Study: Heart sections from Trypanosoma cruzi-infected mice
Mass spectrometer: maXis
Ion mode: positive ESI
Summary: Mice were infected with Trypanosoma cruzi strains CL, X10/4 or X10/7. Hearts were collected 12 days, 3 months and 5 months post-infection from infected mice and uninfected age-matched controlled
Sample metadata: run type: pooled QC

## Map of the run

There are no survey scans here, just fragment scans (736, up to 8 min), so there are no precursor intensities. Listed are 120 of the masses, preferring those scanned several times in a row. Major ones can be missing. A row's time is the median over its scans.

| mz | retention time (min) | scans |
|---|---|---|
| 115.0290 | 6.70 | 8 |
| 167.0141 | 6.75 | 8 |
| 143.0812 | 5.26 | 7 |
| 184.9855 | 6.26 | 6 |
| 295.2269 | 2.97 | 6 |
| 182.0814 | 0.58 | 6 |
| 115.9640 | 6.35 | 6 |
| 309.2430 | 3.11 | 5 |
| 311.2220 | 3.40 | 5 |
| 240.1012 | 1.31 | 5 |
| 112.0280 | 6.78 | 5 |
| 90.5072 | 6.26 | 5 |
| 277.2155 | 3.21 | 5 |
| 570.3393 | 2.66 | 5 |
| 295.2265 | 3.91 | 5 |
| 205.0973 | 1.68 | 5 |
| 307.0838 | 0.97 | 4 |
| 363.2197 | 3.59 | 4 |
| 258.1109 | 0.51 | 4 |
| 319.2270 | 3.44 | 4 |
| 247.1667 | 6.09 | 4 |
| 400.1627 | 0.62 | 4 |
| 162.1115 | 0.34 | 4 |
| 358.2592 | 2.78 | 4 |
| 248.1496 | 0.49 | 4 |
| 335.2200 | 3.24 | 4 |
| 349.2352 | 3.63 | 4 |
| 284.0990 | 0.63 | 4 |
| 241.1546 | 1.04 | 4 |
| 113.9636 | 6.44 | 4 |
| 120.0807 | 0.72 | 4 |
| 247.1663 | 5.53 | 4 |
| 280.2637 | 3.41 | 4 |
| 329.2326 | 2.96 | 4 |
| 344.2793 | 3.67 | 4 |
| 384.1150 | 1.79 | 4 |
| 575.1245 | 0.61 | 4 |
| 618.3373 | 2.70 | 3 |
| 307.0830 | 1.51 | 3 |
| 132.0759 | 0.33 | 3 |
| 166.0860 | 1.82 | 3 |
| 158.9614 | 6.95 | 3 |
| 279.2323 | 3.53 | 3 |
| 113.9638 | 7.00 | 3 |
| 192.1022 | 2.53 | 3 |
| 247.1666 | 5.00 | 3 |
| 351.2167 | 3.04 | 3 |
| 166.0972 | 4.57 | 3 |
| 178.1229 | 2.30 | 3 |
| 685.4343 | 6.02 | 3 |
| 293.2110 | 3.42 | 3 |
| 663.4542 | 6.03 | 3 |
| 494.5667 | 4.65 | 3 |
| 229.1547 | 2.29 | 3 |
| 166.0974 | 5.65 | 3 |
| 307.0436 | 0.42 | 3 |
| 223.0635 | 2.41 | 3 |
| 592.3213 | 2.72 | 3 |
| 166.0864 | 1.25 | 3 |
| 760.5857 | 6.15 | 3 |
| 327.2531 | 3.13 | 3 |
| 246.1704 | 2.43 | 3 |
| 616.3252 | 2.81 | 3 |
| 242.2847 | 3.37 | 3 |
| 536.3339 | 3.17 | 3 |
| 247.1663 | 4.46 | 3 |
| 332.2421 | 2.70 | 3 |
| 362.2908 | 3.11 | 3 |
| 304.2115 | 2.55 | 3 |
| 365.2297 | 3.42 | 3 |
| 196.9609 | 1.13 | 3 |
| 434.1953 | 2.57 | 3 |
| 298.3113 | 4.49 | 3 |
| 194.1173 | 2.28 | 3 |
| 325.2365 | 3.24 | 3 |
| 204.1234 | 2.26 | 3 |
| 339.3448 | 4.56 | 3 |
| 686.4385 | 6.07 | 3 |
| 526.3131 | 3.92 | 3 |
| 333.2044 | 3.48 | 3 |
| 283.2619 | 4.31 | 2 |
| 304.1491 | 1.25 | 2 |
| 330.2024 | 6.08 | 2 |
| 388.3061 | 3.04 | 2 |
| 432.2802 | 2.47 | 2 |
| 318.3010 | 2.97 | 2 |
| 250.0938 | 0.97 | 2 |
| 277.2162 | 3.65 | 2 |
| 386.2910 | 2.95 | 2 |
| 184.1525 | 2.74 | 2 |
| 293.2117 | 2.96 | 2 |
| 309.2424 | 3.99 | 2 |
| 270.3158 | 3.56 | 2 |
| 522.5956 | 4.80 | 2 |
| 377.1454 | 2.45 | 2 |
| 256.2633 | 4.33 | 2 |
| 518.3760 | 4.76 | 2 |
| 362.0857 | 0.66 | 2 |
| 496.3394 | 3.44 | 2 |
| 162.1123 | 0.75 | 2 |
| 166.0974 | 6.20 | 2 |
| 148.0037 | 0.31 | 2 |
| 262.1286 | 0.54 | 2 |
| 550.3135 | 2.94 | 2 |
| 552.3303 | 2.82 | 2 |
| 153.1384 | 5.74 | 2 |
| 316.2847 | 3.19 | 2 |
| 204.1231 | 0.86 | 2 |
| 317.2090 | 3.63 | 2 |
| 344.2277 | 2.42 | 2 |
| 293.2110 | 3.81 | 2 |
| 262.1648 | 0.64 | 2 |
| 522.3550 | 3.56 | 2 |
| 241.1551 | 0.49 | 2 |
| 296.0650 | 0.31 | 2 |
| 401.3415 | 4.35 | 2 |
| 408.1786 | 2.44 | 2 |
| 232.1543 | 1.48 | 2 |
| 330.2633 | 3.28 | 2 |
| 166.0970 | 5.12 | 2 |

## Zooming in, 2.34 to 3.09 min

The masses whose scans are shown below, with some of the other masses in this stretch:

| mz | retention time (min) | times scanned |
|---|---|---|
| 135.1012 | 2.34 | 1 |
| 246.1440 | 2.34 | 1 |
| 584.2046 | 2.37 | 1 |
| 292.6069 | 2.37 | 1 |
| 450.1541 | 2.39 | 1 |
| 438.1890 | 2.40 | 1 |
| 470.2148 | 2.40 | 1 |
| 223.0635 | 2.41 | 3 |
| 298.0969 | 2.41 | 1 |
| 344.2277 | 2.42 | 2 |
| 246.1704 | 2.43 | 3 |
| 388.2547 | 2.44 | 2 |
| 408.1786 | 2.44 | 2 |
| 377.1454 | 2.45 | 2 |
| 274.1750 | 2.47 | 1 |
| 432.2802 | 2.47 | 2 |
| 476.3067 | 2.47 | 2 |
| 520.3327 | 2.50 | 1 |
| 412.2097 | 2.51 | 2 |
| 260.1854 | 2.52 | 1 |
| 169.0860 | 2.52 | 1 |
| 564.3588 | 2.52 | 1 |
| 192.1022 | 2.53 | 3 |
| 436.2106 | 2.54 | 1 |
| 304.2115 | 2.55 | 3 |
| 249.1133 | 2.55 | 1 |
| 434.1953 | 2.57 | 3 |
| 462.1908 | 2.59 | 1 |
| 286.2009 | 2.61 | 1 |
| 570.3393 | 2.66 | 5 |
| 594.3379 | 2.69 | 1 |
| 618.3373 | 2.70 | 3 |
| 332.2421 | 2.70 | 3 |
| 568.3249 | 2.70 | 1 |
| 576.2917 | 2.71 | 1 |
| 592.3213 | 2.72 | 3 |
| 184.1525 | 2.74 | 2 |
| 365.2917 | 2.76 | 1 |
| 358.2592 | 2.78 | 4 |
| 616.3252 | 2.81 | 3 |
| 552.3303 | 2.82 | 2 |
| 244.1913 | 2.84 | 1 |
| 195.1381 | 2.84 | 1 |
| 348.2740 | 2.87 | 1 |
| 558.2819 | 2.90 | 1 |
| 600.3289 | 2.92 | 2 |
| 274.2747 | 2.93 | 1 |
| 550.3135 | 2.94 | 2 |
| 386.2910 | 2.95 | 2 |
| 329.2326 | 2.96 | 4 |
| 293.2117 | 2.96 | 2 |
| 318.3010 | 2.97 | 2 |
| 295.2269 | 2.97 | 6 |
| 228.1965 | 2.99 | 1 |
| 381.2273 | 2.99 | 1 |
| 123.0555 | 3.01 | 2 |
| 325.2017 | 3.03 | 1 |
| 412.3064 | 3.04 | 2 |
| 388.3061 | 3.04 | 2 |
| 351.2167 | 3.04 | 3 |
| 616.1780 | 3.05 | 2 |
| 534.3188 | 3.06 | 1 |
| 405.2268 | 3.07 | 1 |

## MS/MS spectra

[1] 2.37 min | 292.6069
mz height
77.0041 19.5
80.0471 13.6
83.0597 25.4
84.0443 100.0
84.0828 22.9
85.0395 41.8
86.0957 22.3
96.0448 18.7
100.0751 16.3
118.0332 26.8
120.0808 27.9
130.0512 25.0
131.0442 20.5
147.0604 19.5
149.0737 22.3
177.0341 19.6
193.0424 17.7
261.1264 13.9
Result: Small ions: 86.0957 C5H12N+, 85.0395 C3H5N2O+, 84.0443 C4H6NO+, 83.0597 C4H7N2+. Often a marker: 86.0957 (leucine or isoleucine immonium), 84.0443 (glutamate or glutamine fragment); isomers are possible. No formula scored well. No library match.

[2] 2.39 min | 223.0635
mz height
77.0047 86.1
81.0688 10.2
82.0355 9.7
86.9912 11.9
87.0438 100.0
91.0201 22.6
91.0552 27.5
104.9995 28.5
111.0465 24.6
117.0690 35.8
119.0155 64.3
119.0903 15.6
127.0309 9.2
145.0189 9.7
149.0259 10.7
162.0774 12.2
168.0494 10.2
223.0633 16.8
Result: Ion formula probably C8H15O5S+.
Chance of each structure for C8H14O5S [M+H]+: methyl 3-(3-methoxy-3-oxopropyl)sulfinylpropanoate, COC(=O)CCS(=O)CCC(=O)OC 22%; 3-hydroxy-4-(3-methoxy-3-oxopropyl)sulfanylbutanoic acid, COC(=O)CCSCC(O)CC(=O)O 3%; not listed 75%
Annotated peaks: 77.0047 = C2H5OS+; 81.0688 = C6H9+; 87.0438 = C4H7O2+; 91.0201 = C3H7OS+; 104.9995 = C3H5O2S+; 119.0155 = C4H7O2S+; 149.0259 = C5H9O3S+ (loss of C3H6O2); 223.0633 = C8H15O5S+ precursor

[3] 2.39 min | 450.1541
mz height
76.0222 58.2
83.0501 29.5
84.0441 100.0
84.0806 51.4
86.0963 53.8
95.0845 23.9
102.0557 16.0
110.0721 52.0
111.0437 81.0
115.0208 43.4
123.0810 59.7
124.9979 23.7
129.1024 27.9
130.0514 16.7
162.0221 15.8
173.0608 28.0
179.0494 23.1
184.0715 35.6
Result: Small ions: 129.1024 C6H13N2O+, 123.0810 C8H11O+, 102.0557 C4H8NO2+, 86.0963 C5H12N+, 84.0806 C5H10N+, 84.0441 C4H6NO+, 83.0501 C5H7O+. Often a marker: 84.0806 (lysine or pipecolate immonium), 84.0441 (glutamate or glutamine fragment); isomers are possible. Tentative formulas, best first: C17H28N3O9S+, score 0.09. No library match.

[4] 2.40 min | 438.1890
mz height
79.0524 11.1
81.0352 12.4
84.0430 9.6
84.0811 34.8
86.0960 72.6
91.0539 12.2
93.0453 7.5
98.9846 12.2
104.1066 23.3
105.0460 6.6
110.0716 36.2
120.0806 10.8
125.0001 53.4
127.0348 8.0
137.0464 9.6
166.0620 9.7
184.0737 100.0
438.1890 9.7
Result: Tentatively the lipid LPC 10:3;O2 (C18H32NO9P, [M+H]+).
Annotated peaks: 84.0811 = C5H10N+; 86.0960 = C5H12N+; 91.0539 = C7H7+; 98.9846 = H4O4P+; 104.1066 = C5H14NO+; 120.0806 = C8H10N+; 125.0001 = C2H6O4P+; 166.0620 = C5H13NO3P+; 184.0737 = C5H15NO4P+; 438.1890 = C18H33NO9P+ precursor

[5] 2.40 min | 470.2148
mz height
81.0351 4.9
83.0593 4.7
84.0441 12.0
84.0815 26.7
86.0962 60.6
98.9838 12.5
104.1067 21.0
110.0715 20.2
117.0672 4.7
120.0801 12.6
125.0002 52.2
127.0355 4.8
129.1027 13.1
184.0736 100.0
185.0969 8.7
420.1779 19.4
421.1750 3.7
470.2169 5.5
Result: Tentatively the lipid PC 11:1;O2 (C19H36NO10P, [M+H]+).
Annotated peaks: 84.0441 = C4H6NO+; 84.0815 = C5H10N+; 86.0962 = C5H12N+; 98.9838 = H4O4P+; 104.1067 = C5H14NO+; 120.0801 = C8H10N+; 125.0002 = C2H6O4P+; 184.0736 = C5H15NO4P+; 185.0969 = C13H13O+; 420.1779 = C18H31NO8P+; 470.2169 = C19H37NO10P+ precursor

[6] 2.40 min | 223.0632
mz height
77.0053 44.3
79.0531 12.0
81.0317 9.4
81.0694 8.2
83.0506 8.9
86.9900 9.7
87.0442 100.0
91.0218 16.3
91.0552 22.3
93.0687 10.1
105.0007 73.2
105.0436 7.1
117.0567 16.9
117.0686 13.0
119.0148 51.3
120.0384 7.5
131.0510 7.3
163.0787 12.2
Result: Ion formula probably C8H15O5S+.
Chance of each structure for C8H14O5S [M+H]+: methyl 3-(3-methoxy-3-oxopropyl)sulfinylpropanoate, COC(=O)CCS(=O)CCC(=O)OC 32%; not listed 68%
Annotated peaks: 77.0053 = C2H5OS+; 79.0531 = C6H7+; 81.0694 = C6H9+; 86.9900 = C3H3OS+; 87.0442 = C4H7O2+; 91.0218 = C3H7OS+; 91.0552 = C7H7+; 93.0687 = C7H9+; 105.0007 = C3H5O2S+; 119.0148 = C4H7O2S+

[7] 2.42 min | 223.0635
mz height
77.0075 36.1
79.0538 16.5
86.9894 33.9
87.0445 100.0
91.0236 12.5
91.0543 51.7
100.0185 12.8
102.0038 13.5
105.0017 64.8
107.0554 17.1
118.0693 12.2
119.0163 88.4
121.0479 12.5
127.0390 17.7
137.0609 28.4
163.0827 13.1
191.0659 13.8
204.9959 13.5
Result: Ion formula probably C8H15O5S+.
Chance of each structure for C8H14O5S [M+H]+: methyl 3-(3-methoxy-3-oxopropyl)sulfinylpropanoate, COC(=O)CCS(=O)CCC(=O)OC 22%; not listed 78%
Annotated peaks: 79.0538 = C6H7+; 86.9894 = C3H3OS+; 87.0445 = C4H7O2+; 91.0543 = C7H7+; 119.0163 = C4H7O2S+; 127.0390 = C6H7O3+

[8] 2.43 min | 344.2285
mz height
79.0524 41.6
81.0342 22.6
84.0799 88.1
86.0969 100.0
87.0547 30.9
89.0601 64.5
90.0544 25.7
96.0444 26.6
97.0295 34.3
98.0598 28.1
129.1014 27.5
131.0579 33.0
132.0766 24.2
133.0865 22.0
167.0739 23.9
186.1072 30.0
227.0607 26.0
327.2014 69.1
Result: Ion formula probably C14H34NO8+. This scan alone may not settle the call.
Annotated peaks: 81.0342 = C5H5O+; 89.0601 = C4H9O2+; 133.0865 = C6H13O3+; 327.2014 = C14H31O8+ (loss of NH3)

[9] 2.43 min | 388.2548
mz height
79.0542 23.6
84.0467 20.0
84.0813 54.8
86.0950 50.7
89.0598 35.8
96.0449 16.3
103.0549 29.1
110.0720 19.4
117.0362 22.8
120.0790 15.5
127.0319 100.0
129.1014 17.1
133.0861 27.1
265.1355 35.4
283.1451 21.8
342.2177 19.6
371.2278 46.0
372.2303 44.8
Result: Ion formula probably C16H38NO9+. This scan alone may not settle the call.

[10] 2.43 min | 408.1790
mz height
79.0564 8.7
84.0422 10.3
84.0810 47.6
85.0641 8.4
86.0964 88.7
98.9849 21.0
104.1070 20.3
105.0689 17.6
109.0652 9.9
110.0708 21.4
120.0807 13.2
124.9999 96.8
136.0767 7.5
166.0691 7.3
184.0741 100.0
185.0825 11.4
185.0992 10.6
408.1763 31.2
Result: Ion formula probably C17H31NO8P+.
Annotated peaks: 84.0810 = C5H10N+; 85.0641 = C5H9O+; 86.0964 = C5H12N+; 98.9849 = H4O4P+; 104.1070 = C5H14NO+; 105.0689 = C8H9+; 109.0652 = C7H9O+; 120.0807 = C8H10N+; 124.9999 = C2H6O4P+; 185.0825 = C12H11NO+•; 408.1763 = C17H31NO8P+ precursor

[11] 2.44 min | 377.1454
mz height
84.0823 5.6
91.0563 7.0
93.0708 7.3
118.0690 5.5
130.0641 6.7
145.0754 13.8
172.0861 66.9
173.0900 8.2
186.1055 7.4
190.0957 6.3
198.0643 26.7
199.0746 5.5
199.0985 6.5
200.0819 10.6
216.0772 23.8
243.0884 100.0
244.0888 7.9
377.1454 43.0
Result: Likely Riboflavin, Cc1cc2nc3c(=O)[nH]c(=O)nc-3n(CC(O)C(O)C(O)CO)c2cc1C (C17H20N4O6, [M+H]+). Likely class: Pteridines and derivatives.
Chance of each structure for C17H20N4O6 [M+H]+: Riboflavin, Cc1cc2nc3c(=O)[nH]c(=O)nc-3n(CC(O)C(O)C(O)CO)c2cc1C 85%; not listed 15%
Annotated peaks: 93.0708 = C7H9+; 130.0641 = C9H8N+; 145.0754 = C9H9N2+; 172.0861 = C10H10N3+; 198.0643 = C8H10N2O4+•; 199.0746 = C13H11O2+; 200.0819 = C11H10N3O+; 216.0772 = C11H10N3O2+; 377.1454 = C17H21N4O6+ precursor

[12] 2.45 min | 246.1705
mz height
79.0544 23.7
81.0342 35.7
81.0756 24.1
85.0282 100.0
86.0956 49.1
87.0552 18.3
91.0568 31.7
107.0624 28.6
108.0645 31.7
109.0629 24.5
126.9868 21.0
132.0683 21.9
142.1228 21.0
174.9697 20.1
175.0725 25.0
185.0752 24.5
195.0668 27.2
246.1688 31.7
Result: Ion formula probably C12H24NO4+. Much of the strong signal is not assigned to this ion.

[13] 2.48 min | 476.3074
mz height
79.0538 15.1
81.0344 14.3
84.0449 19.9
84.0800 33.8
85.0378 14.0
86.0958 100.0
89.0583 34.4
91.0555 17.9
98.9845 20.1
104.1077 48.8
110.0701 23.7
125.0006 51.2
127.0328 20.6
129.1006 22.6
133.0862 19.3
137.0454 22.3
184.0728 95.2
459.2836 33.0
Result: Small ions: 133.0862 C6H13O3+, 104.1077 C5H14NO+, 86.0958 C5H12N+, 84.0800 C5H10N+, 84.0449 C4H6NO+, 81.0344 C5H5O+, 79.0538 C6H7+. Often a marker: 133.0862 (polyethylene glycol unit), 104.1077 (choline), 84.0800 (lysine or pipecolate immonium); isomers are possible. Tentative formulas, best first: C24H43N3NaO5+, score 0.10. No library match.

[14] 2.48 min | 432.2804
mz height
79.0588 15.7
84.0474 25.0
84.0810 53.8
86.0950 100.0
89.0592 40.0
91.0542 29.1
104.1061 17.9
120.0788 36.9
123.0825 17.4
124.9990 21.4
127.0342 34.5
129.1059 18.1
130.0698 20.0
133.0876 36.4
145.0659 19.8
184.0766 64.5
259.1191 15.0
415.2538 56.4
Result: Mass differences fit NH3 to 415.2538. Small ions: 104.1061 C5H14NO+, 91.0542 C7H7+, 89.0592 C4H9O2+, 84.0810 C5H10N+. Often a marker: 104.1061 (choline), 91.0542 (benzyl or tropylium), 89.0592 (polyethylene glycol unit); isomers are possible. No formula scored well. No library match.

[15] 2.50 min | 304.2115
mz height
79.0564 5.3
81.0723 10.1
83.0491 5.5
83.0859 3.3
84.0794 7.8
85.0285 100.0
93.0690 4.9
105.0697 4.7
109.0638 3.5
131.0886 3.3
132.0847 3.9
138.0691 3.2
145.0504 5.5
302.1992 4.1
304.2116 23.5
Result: The ion is C15H30NO5+. This scan alone may not settle the call.
Annotated peaks: 83.0491 = C5H7O+; 85.0285 = C4H5O2+; 93.0690 = C7H9+; 105.0697 = C8H9+; 145.0504 = C6H9O4+; 304.2116 = C15H30NO5+ precursor

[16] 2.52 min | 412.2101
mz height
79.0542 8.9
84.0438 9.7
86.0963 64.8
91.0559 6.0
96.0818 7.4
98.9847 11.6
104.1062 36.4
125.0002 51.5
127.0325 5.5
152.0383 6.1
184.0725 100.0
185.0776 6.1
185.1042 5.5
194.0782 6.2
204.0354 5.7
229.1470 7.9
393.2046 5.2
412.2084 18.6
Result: Tentatively the lipid LPC 9:1;O (C17H34NO8P, [M+H]+).
Annotated peaks: 79.0542 = C6H7+; 84.0438 = C4H6NO+; 86.0963 = C5H12N+; 98.9847 = H4O4P+; 104.1062 = C5H14NO+; 125.0002 = C2H6O4P+; 184.0725 = C5H15NO4P+; 412.2084 = C17H35NO8P+ precursor

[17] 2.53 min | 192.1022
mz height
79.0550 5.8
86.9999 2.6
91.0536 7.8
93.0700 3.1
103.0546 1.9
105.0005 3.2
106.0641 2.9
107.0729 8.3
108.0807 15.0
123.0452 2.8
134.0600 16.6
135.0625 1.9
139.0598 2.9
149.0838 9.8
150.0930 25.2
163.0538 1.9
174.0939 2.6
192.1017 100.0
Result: The ion is C11H14NO2+. This scan alone may not settle the call.
Annotated peaks: 79.0550 = C6H7+; 91.0536 = C7H7+; 93.0700 = C7H9+ (loss of C4H5NO2); 103.0546 = C8H7+ (loss of C3H7NO2); 106.0641 = C7H8N+ (loss of C4H6O2); 107.0729 = C7H9N+•; 108.0807 = C7H10N+ (loss of C4H4O2); 134.0600 = C8H8NO+ (loss of C3H6O); 149.0838 = C9H11NO+•; 192.1017 = C11H14NO2+ precursor

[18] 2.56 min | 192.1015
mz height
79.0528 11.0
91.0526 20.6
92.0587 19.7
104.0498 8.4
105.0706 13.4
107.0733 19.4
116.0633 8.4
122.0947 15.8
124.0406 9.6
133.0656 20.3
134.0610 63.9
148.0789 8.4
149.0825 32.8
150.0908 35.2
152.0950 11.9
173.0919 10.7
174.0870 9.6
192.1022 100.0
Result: The ion is C11H14NO2+. This scan alone may not settle the call.

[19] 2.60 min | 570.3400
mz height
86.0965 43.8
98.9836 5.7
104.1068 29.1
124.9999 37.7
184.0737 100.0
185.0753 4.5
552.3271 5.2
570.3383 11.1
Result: Small ions: 104.1068 C5H14NO+, 86.0965 C5H12N+. Often a marker: 104.1068 (choline); isomers are possible. No formula scored well. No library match.

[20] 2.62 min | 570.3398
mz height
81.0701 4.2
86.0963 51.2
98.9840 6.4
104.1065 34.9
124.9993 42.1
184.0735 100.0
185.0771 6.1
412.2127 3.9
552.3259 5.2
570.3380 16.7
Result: Small ions: 104.1065 C5H14NO+, 86.0963 C5H12N+. Often a marker: 104.1065 (choline); isomers are possible. Tentative formulas, best first: C31H49NNaO7+, score 0.40. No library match.

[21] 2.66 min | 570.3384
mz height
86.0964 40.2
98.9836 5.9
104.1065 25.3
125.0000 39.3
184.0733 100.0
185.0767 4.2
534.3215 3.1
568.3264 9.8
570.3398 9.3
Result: Tentative formulas, best first: C26H53NO10P+, score 0.72; C31H49NNaO7+, score 0.22. The first would be C26H52NO10P as [M+H]+. Assuming C26H53NO10P+: fragment formulas: 184.0733 C5H15NO4P+, 125.0000 C2H6O4P+, 104.1065 C5H14NO+, 98.9836 H4O4P+, 86.0964 C5H12N+. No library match.

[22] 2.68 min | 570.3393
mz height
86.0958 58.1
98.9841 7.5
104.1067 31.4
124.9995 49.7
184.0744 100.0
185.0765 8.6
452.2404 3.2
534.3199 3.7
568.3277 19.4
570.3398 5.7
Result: Small ions: 104.1067 C5H14NO+, 86.0958 C5H12N+. Often a marker: 104.1067 (choline); isomers are possible. No formula scored well. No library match.

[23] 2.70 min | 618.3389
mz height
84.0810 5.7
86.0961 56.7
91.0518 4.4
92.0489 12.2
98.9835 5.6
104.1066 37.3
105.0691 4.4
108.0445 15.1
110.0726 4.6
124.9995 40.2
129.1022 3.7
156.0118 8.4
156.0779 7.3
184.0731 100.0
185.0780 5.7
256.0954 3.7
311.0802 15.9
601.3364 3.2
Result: Tentatively the lipid PC 22:4;O2 (C30H52NO10P, [M+H]+).
Annotated peaks: 84.0810 = C5H10N+; 86.0961 = C5H12N+; 92.0489 = C6H6N+; 98.9835 = H4O4P+; 104.1066 = C5H14NO+; 105.0691 = C8H9+; 108.0445 = C6H6NO+; 124.9995 = C2H6O4P+; 156.0779 = C4H15NO3P+; 184.0731 = C5H15NO4P+; 311.0802 = C17H13NO5+•

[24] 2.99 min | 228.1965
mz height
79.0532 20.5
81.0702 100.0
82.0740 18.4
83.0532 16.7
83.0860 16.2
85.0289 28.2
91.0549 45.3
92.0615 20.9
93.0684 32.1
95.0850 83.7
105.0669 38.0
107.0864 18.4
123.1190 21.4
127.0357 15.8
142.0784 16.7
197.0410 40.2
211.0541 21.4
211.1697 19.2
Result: Ion formula probably C13H26NO2+.

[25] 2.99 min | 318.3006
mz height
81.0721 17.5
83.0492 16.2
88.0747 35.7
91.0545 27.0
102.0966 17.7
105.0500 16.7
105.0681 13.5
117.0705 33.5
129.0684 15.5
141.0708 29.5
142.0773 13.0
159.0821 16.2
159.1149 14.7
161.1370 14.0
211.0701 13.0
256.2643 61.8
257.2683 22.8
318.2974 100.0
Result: Ion formula probably C18H40NO3+. This scan alone may not settle the call.

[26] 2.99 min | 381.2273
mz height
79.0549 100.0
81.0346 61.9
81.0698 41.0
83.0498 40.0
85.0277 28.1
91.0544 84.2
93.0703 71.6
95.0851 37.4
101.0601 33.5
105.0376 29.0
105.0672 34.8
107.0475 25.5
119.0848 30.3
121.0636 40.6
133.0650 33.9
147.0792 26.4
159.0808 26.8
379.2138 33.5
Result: C21H33O6+; most likely C21H32O6 as [M+H]+. No structure assigned.
Annotated peaks: 79.0549 = C6H7+; 81.0698 = C6H9+; 83.0498 = C5H7O+; 85.0277 = C4H5O2+; 91.0544 = C7H7+; 93.0703 = C7H9+; 95.0851 = C7H11+; 101.0601 = C5H9O2+; 119.0848 = C9H11+; 121.0636 = C8H9O+; 133.0650 = C9H9O+; 147.0792 = C10H11O+; 159.0808 = C11H11O+

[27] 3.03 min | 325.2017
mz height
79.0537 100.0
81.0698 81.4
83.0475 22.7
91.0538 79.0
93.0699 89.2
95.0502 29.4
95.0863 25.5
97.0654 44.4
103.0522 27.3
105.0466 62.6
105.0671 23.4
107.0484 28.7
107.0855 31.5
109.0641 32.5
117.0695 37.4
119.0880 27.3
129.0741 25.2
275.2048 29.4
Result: Ion formula probably C18H29O5+.
Annotated peaks: 79.0537 = C6H7+; 81.0698 = C6H9+; 91.0538 = C7H7+; 93.0699 = C7H9+; 95.0863 = C7H11+; 97.0654 = C6H9O+; 107.0484 = C7H7O+; 107.0855 = C8H11+; 109.0641 = C7H9O+; 117.0695 = C9H9+

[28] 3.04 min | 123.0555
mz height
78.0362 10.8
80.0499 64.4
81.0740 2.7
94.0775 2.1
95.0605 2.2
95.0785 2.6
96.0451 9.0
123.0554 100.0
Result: Likely Nicotinamide, NC(=O)c1cccnc1 (C6H6N2O, [M+H]+). Likely class: Pyridines and derivatives. This scan alone may not settle the call.
Chance of each structure for C6H6N2O [M+H]+: Nicotinamide, NC(=O)c1cccnc1 81%; not listed 19%
Annotated peaks: 80.0499 = C5H6N+ (loss of HNCO); 96.0451 = C5H6NO+ (loss of HCN); 123.0554 = C6H7N2O+ precursor

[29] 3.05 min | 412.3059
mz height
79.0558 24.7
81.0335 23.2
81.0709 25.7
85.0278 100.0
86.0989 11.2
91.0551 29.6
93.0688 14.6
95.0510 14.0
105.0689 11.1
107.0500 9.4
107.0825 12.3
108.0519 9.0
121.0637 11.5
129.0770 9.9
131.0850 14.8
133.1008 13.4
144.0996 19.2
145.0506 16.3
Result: Ion formula probably C23H42NO5+.
Annotated peaks: 81.0335 = C5H5O+; 85.0278 = C4H5O2+; 91.0551 = C7H7+; 93.0688 = C7H9+; 105.0689 = C8H9+; 107.0500 = C7H7O+; 121.0637 = C8H9O+; 131.0850 = C10H11+; 133.1008 = C10H13+

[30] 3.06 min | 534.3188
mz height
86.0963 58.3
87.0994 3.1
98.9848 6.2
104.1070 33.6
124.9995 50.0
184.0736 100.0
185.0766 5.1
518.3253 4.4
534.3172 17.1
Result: Likely the lipid PC 18:2 (C26H48NO8P, [M+H]+).
Annotated peaks: 86.0963 = C5H12N+; 98.9848 = H4O4P+; 104.1070 = C5H14NO+; 124.9995 = C2H6O4P+; 184.0736 = C5H15NO4P+; 534.3172 = C26H49NO8P+ precursor

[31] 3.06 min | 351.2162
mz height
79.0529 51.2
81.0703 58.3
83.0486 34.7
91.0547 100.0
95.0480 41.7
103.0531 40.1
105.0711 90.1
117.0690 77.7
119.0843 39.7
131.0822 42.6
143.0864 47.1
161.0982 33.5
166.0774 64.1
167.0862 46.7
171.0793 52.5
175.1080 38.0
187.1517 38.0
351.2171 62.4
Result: C20H31O5+; most likely C20H30O5 as [M+H]+. No structure assigned.
Chance of each structure for C20H30O5 [M+H]+: CCC=CCC1=C(CCCCC(CCC(=O)O)OC(C)=O)CCC1=O 18%; 15-dehydro-prostaglandin I2, CCCCCC(=O)C=CC1C(O)CC2OC(=CCCCC(=O)O)CC21 7%; not listed 75%
Annotated peaks: 81.0703 = C6H9+; 83.0486 = C5H7O+; 91.0547 = C7H7+; 95.0480 = C6H7O+; 103.0531 = C8H7+; 117.0690 = C9H9+; 119.0843 = C9H11+; 143.0864 = C11H11+; 166.0774 = C13H10+•; 167.0862 = C13H11+; 171.0793 = C12H11O+; 351.2171 = C20H31O5+ precursor

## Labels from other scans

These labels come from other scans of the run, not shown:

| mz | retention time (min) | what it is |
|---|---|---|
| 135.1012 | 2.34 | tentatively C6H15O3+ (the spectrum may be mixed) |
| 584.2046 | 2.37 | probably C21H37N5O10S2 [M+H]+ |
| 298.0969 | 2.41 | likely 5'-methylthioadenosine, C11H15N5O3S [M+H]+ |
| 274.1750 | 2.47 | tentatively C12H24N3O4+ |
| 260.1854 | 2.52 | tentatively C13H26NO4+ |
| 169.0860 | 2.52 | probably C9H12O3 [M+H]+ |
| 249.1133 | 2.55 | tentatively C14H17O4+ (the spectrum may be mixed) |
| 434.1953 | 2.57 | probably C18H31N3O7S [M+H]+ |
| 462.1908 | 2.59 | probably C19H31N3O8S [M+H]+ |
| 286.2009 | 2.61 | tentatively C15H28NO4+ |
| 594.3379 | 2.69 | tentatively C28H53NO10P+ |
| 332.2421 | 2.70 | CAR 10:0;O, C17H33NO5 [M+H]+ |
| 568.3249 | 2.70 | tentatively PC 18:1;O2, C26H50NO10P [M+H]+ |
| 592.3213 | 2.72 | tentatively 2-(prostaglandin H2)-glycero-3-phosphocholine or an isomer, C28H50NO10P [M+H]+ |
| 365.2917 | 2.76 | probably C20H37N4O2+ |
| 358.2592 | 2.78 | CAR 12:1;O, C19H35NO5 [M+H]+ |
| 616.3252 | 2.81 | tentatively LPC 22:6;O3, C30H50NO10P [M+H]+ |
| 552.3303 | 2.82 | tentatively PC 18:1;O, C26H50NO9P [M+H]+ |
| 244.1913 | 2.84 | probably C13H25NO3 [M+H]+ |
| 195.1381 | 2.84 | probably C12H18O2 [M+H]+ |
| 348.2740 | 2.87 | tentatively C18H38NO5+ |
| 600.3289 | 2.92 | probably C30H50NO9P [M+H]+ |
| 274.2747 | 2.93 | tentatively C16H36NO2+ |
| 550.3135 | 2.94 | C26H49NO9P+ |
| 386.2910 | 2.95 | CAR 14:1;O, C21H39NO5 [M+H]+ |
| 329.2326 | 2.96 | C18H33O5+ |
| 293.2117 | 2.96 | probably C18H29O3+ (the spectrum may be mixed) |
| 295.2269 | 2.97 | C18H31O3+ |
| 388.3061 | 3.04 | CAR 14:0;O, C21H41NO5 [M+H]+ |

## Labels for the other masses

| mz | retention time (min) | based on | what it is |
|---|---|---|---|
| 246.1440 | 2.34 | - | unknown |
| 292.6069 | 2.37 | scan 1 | unknown |
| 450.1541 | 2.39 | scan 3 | unknown |
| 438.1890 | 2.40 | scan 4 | tentatively LPC 10:3;O2, C18H32NO9P [M+H]+ |
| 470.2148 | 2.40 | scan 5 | tentatively PC 11:1;O2, C19H36NO10P [M+H]+ |
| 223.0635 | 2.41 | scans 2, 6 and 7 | tentatively C8H15O5S+ |
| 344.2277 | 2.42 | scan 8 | tentatively C14H34NO8+, in a PEG-type series, so probably a contaminant |
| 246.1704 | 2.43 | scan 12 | tentatively C12H24NO4+ (the spectrum may be mixed) |
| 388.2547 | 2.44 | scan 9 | tentatively C16H38NO9+, in a PEG-type series, so probably a contaminant |
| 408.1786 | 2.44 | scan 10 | tentatively C17H31NO8P+ |
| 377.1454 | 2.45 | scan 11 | likely Riboflavin, C17H20N4O6 [M+H]+ |
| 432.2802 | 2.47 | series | probably an ethoxylated polymer, one of a series 44.026 Da apart in neutral mass |
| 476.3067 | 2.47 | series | probably an ethoxylated polymer, one of a series 44.026 Da apart in neutral mass |
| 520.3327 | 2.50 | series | probably an ethoxylated polymer, one of a series 44.026 Da apart in neutral mass |
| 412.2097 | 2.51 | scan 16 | tentatively LPC 9:1;O, C17H34NO8P [M+H]+ |
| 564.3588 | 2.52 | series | probably an ethoxylated polymer, one of a series 44.026 Da apart in neutral mass |
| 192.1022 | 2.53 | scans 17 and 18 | probably C11H14NO2+ |
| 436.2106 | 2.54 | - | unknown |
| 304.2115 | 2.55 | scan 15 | probably C15H30NO5+ |
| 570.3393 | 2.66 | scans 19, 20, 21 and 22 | unknown |
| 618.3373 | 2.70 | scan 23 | tentatively PC 22:4;O2, C30H52NO10P [M+H]+ |
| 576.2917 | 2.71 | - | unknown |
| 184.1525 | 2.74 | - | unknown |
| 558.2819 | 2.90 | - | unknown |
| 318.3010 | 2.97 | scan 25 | tentatively C18H40NO3+ |
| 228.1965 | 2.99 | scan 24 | tentatively C13H26NO2+ |
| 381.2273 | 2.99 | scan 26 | probably C21H32O6 [M+H]+ |
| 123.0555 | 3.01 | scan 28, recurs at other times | likely Nicotinamide, C6H6N2O [M+H]+ (perhaps background, or a peak's tail) |
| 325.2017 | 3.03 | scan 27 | tentatively C18H29O5+ |
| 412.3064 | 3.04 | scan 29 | tentatively C23H42NO5+ |
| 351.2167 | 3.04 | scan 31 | probably C20H30O5 [M+H]+ |
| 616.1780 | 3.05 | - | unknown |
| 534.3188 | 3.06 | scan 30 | likely PC 18:2, C26H48NO8P [M+H]+ |
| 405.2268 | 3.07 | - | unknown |